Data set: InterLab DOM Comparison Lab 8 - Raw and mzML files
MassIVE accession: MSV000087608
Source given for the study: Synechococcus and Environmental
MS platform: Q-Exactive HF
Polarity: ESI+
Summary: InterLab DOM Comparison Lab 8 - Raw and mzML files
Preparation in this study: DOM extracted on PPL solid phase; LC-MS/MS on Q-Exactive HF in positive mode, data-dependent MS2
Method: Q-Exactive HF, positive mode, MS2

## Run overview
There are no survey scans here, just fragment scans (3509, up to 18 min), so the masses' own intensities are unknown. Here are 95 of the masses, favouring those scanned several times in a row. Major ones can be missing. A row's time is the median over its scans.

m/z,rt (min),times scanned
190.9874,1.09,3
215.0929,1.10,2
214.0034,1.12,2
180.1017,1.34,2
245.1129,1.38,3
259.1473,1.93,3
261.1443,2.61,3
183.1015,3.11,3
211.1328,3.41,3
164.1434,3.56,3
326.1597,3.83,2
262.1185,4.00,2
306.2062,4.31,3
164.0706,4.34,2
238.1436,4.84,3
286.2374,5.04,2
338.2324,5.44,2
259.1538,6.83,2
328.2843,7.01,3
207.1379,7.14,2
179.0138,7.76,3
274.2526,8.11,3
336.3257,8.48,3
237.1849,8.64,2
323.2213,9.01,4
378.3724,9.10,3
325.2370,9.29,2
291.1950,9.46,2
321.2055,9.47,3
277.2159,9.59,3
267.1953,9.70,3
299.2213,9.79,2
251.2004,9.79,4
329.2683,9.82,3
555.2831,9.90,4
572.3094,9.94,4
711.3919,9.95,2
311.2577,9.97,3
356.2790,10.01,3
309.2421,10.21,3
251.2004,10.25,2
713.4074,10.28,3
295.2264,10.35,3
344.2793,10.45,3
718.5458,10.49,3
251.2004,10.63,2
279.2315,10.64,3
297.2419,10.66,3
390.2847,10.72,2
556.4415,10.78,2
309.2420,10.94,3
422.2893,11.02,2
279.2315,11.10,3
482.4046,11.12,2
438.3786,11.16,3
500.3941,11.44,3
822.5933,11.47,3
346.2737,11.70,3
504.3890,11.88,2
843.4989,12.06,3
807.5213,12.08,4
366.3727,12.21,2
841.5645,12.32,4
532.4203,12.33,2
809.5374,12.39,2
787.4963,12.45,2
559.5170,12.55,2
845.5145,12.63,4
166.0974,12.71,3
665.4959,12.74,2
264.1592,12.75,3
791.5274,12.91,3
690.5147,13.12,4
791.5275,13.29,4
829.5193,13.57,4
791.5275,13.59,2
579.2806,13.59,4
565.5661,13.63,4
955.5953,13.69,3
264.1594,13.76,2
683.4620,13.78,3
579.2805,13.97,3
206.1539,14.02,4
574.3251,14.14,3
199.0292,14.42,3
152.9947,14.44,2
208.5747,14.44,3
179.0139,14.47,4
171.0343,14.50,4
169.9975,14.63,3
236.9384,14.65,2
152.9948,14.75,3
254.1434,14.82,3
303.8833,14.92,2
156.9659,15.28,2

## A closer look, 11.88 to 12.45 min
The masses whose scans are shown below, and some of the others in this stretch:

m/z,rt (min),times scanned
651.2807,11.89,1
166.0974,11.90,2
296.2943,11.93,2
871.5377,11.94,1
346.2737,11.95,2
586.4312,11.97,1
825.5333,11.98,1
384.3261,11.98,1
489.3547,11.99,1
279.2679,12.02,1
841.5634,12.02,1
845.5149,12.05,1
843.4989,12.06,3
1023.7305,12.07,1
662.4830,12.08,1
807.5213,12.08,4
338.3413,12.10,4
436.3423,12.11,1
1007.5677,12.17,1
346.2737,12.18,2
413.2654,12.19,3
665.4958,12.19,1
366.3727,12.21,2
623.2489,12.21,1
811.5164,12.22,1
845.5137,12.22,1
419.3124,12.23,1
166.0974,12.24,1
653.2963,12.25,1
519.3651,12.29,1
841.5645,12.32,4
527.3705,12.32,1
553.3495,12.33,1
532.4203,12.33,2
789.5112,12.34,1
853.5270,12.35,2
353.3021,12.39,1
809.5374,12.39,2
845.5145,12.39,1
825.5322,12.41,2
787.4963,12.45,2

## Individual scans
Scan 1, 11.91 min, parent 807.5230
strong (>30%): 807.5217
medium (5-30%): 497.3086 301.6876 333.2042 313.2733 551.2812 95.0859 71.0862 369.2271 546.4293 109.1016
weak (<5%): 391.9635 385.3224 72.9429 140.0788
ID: Fragments with one fitting formula: 109.1016 C8H13+, 95.0859 C7H11+. No confident formula. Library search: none.

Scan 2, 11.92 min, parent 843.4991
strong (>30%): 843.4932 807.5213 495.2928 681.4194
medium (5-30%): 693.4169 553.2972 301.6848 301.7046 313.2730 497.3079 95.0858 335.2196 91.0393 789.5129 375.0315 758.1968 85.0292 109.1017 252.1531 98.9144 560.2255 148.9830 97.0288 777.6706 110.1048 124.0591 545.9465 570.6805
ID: Fragments with one fitting formula: 109.1017 C8H13+, 97.0288 C5H5O2+, 95.0858 C7H11+, 91.0393 C3H7O3+. No confident formula. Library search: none.

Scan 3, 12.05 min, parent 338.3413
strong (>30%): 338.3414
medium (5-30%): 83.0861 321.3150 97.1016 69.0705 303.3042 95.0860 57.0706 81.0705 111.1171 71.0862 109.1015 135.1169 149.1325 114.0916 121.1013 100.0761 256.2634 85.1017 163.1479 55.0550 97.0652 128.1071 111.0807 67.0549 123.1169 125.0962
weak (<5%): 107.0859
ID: C22H44NO+; most likely C22H43NO as [M+H]+. No structure assigned. Class: Fatty Acyls.
Fragment ions:
55.0550 C4H7+
57.0706 C4H9+
67.0549 C5H7+
69.0705 C5H9+
71.0862 C5H11+
81.0705 C6H9+
83.0861 C6H11+
85.1017 C6H13+
95.0860 C7H11+
97.0652 C6H9O+
97.1016 C7H13+
100.0761 C5H10NO+
107.0859 C8H11+
109.1015 C8H13+
111.0807 C7H11O+
111.1171 C8H15+
114.0916 C6H12NO+
121.1013 C9H13+
123.1169 C9H15+
125.0962 C8H13O+
128.1071 C7H14NO+
135.1169 C10H15+
149.1325 C11H17+
163.1479 C12H19+
256.2634 C16H34NO+ (C6H10 lost)
303.3042 C22H39+ (H2O + NH3 lost)
321.3150 C22H41O+ (NH3 lost)
338.3414 precursor

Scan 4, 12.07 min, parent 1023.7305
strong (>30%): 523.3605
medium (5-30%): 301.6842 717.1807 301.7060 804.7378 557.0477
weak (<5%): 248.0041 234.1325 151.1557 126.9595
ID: The ion is C56H104NaO14+. This ion alone may not settle the call. Much of the strong signal is not assigned to this ion.

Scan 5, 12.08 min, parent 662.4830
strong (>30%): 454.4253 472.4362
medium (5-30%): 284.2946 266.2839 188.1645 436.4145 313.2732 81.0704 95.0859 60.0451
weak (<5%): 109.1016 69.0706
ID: Tentative composition C35H68NO10+.
Fragment ions:
60.0451 C2H6NO+
69.0706 C5H9+
81.0704 C6H9+
95.0859 C7H11+
109.1016 C8H13+
188.1645 C10H22NO2+
266.2839 C18H36N+
284.2946 C18H38NO+
436.4145 C28H54NO2+
454.4253 C28H56NO3+
472.4362 C28H58NO4+ (C7H10O6 lost)

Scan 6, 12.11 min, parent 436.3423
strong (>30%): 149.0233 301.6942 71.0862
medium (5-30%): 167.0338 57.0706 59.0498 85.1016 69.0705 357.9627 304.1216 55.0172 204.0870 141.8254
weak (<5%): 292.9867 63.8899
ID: C26H46NO4+; most likely C26H42O4 as [M+NH4]+. No structure assigned. Class: Benzene and substituted derivatives.
Chance of each structure for C26H42O4 [M+NH4]+:
Dinonyl phthalate, CCCCCCCCCOC(=O)c1ccccc1C(=O)OCCCCCCCCC (0.11)
Octyl decyl phthalate, CCCCCCCCCCOC(=O)c1ccccc1C(=O)OCCCCCCCC (0.05)
1-O-heptyl 2-O-undecyl benzene-1,2-dicarboxylate, CCCCCCCCCCCOC(=O)c1ccccc1C(=O)OCCCCCCC (0.04)
bis(2-ethylheptyl) benzene-1,2-dicarboxylate, CCCCCC(CC)COC(=O)c1ccccc1C(=O)OCC(CC)CCCCC (0.03)
other (0.77)
Fragment ions:
55.0172 C3H3O+
57.0706 C4H9+
59.0498 C3H7O+
69.0705 C5H9+
71.0862 C5H11+
85.1016 C6H13+
149.0233 C8H5O3+
167.0338 C8H7O4+

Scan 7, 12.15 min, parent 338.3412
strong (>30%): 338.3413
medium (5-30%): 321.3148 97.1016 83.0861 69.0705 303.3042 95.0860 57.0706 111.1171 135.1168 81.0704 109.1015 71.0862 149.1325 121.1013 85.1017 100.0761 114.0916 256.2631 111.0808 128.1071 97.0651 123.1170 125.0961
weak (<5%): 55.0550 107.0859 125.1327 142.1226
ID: C22H44NO+; most likely C22H43NO as [M+H]+. No structure assigned.
Fragment ions:
55.0550 C4H7+
57.0706 C4H9+
69.0705 C5H9+
71.0862 C5H11+
81.0704 C6H9+
83.0861 C6H11+
85.1017 C6H13+
95.0860 C7H11+
97.0651 C6H9O+
97.1016 C7H13+
100.0761 C5H10NO+
107.0859 C8H11+
109.1015 C8H13+
111.0808 C7H11O+
111.1171 C8H15+
114.0916 C6H12NO+
121.1013 C9H13+
123.1170 C9H15+
125.0961 C8H13O+
125.1327 C9H17+
128.1071 C7H14NO+
135.1168 C10H15+
142.1226 C8H16NO+ (C14H28 lost)
149.1325 C11H17+
256.2631 C16H34NO+ (C6H10 lost)
303.3042 C22H39+ (H2O + NH3 lost)
321.3148 C22H41O+ (NH3 lost)
338.3413 precursor

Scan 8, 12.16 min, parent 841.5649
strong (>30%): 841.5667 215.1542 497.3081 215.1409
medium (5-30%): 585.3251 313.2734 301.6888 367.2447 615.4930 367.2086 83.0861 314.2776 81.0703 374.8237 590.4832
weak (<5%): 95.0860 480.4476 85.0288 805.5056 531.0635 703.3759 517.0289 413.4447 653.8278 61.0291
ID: C44H82NaO13+; most likely C44H82O13 as [M+Na]+. No structure assigned. A better scan would help confirm this.
Fragment ions:
61.0291 C2H5O2+
81.0703 C6H9+
83.0861 C6H11+
85.0288 C4H5O2+
95.0860 C7H11+
215.1409 C13H20NaO+
313.2734 C19H37O3+
497.3081 C25H46NaO8+
585.3251 C28H50NaO11+
841.5667 precursor

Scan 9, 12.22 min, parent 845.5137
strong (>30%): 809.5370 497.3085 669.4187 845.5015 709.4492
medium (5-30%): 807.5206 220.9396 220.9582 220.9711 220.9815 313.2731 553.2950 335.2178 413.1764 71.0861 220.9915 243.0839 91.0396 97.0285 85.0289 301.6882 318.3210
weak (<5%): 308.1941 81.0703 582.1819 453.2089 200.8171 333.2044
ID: Fragments with one fitting formula: 97.0285 C5H5O2+, 91.0396 C3H7O3+, 85.0289 C4H5O2+. No confident formula. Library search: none.

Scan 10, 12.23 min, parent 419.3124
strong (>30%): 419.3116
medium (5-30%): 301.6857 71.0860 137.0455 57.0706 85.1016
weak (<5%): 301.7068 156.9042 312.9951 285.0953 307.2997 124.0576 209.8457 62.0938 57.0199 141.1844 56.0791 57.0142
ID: Fragments with one fitting formula: 85.1016 C6H13+, 71.0860 C5H11+. No confident formula. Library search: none.

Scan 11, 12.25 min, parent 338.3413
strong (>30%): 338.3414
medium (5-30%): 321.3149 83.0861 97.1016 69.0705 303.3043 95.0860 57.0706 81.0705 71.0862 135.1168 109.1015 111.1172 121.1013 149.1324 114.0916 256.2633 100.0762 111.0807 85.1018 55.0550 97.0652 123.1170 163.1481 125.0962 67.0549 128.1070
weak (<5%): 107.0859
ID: C22H44NO+; most likely C22H43NO as [M+H]+. No structure assigned. Class: Fatty Acyls.
Fragment ions:
55.0550 C4H7+
57.0706 C4H9+
67.0549 C5H7+
69.0705 C5H9+
71.0862 C5H11+
81.0705 C6H9+
83.0861 C6H11+
85.1018 C6H13+
95.0860 C7H11+
97.0652 C6H9O+
97.1016 C7H13+
100.0762 C5H10NO+
107.0859 C8H11+
109.1015 C8H13+
111.0807 C7H11O+
111.1172 C8H15+
114.0916 C6H12NO+
121.1013 C9H13+
123.1170 C9H15+
125.0962 C8H13O+
128.1070 C7H14NO+
135.1168 C10H15+
149.1324 C11H17+
163.1481 C12H19+
256.2633 C16H34NO+ (C6H10 lost)
303.3043 C22H39+ (H2O + NH3 lost)
321.3149 C22H41O+ (NH3 lost)
338.3414 precursor

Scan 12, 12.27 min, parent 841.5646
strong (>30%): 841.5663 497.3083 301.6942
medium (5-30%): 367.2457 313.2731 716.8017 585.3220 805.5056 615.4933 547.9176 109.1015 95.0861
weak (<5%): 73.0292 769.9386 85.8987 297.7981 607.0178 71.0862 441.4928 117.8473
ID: Tentative composition C44H82NaO13+. A better scan would help confirm this.

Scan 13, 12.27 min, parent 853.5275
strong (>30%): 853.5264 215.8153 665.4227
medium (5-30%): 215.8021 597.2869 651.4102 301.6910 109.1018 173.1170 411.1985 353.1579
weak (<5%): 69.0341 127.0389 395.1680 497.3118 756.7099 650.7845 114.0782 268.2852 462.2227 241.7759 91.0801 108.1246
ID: Fragments with one fitting formula: 127.0389 C6H7O3+, 109.1018 C8H13+, 69.0341 C4H5O+. No confident formula. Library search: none.

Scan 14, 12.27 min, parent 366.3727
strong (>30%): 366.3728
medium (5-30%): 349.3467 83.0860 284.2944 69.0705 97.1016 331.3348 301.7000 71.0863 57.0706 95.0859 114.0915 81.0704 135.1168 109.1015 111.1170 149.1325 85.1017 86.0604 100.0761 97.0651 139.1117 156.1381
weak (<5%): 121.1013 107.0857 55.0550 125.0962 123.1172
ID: C24H48NO+; most likely C24H47NO as [M+H]+. No structure assigned. Class: Fatty Acyls.
Fragment ions:
55.0550 C4H7+
57.0706 C4H9+
69.0705 C5H9+
71.0863 C5H11+
81.0704 C6H9+
83.0860 C6H11+
85.1017 C6H13+
86.0604 C4H8NO+
95.0859 C7H11+
97.0651 C6H9O+
97.1016 C7H13+
100.0761 C5H10NO+
107.0857 C8H11+
109.1015 C8H13+
111.1170 C8H15+
114.0915 C6H12NO+
121.1013 C9H13+
123.1172 C9H15+
125.0962 C8H13O+
135.1168 C10H15+
139.1117 C9H15O+
149.1325 C11H17+
156.1381 C9H18NO+
284.2944 C18H38NO+ (C6H10 lost)
349.3467 C24H45O+ (NH3 lost)
366.3728 precursor

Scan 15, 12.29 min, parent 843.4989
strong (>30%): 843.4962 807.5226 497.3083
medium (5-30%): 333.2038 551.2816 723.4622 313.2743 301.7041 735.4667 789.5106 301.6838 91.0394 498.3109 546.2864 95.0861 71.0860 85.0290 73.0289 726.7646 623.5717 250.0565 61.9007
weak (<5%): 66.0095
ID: Fragments with one fitting formula: 95.0861 C7H11+, 91.0394 C3H7O3+, 85.0290 C4H5O2+, 73.0289 C3H5O2+, 71.0860 C5H11+. No confident formula. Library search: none.

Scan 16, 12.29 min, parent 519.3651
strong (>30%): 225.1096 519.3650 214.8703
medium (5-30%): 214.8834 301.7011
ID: C29H52NaO6+; most likely C29H52O6 as [M+Na]+. No structure assigned. A better scan would help confirm this.
Fragment ions:
225.1096 C10H18NaO4+
519.3650 precursor

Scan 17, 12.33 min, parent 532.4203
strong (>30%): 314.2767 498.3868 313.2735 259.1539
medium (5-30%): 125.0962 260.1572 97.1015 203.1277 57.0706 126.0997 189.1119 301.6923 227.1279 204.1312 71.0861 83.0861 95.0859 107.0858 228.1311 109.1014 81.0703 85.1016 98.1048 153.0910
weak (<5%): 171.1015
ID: The ion is C29H58NO7+.

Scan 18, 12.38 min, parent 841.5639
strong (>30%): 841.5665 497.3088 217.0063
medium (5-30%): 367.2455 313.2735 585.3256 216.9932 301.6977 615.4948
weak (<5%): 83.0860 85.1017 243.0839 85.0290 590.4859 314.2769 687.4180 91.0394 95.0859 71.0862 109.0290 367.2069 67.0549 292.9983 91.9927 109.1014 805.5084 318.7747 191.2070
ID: C44H82NaO13+; most likely C44H82O13 as [M+Na]+. No structure assigned.
Fragment ions:
67.0549 C5H7+
71.0862 C5H11+
83.0860 C6H11+
85.0290 C4H5O2+
85.1017 C6H13+
91.0394 C3H7O3+
95.0859 C7H11+
109.0290 C6H5O2+
109.1014 C8H13+
243.0839 C9H16NaO6+
313.2735 C19H37O3+
367.2069 C27H27O+
367.2455 C19H36NaO5+
497.3088 C25H46NaO8+
585.3256 C28H50NaO11+
841.5665 precursor

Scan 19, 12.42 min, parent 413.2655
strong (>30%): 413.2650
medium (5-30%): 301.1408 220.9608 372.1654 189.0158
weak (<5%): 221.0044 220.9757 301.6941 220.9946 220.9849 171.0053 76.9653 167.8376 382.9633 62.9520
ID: Tentatively Diisooctyl phthalate, CC(C)CCCCCOC(=O)c1ccccc1C(=O)OCCCCCC(C)C or a related isomer (C24H38O4, [M+Na]+).

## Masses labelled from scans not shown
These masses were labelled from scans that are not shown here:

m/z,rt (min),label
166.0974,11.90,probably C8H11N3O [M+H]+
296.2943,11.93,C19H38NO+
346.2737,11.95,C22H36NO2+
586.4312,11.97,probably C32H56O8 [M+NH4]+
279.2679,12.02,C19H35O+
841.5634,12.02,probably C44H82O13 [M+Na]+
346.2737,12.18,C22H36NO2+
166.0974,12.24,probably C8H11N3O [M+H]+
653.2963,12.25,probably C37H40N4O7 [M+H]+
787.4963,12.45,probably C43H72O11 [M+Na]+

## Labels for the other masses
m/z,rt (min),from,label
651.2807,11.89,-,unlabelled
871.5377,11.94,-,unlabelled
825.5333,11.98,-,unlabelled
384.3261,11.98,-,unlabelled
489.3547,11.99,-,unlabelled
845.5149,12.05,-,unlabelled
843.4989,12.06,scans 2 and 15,unlabelled
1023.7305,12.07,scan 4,probably C56H104NaO14+ (the spectrum may be mixed)
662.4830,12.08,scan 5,tentatively C35H68NO10+
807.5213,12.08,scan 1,unlabelled
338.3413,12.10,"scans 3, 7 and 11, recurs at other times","probably C22H43NO [M+H]+ (perhaps background, or a peak's tail)"
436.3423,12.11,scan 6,probably C26H42O4 [M+NH4]+
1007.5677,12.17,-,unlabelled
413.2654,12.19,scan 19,"tentatively Diisooctyl phthalate or an isomer, C24H38O4 [M+Na]+, usually a lab contaminant"
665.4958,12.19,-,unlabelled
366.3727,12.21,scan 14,probably C24H47NO [M+H]+
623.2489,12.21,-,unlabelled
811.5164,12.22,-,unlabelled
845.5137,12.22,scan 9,unlabelled
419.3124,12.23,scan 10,unlabelled
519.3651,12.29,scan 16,probably C29H52O6 [M+Na]+
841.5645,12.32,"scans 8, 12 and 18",probably C44H82O13 [M+Na]+
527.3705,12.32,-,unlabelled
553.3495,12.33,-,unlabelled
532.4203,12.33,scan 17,probably C29H58NO7+
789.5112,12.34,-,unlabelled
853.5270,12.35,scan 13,unlabelled
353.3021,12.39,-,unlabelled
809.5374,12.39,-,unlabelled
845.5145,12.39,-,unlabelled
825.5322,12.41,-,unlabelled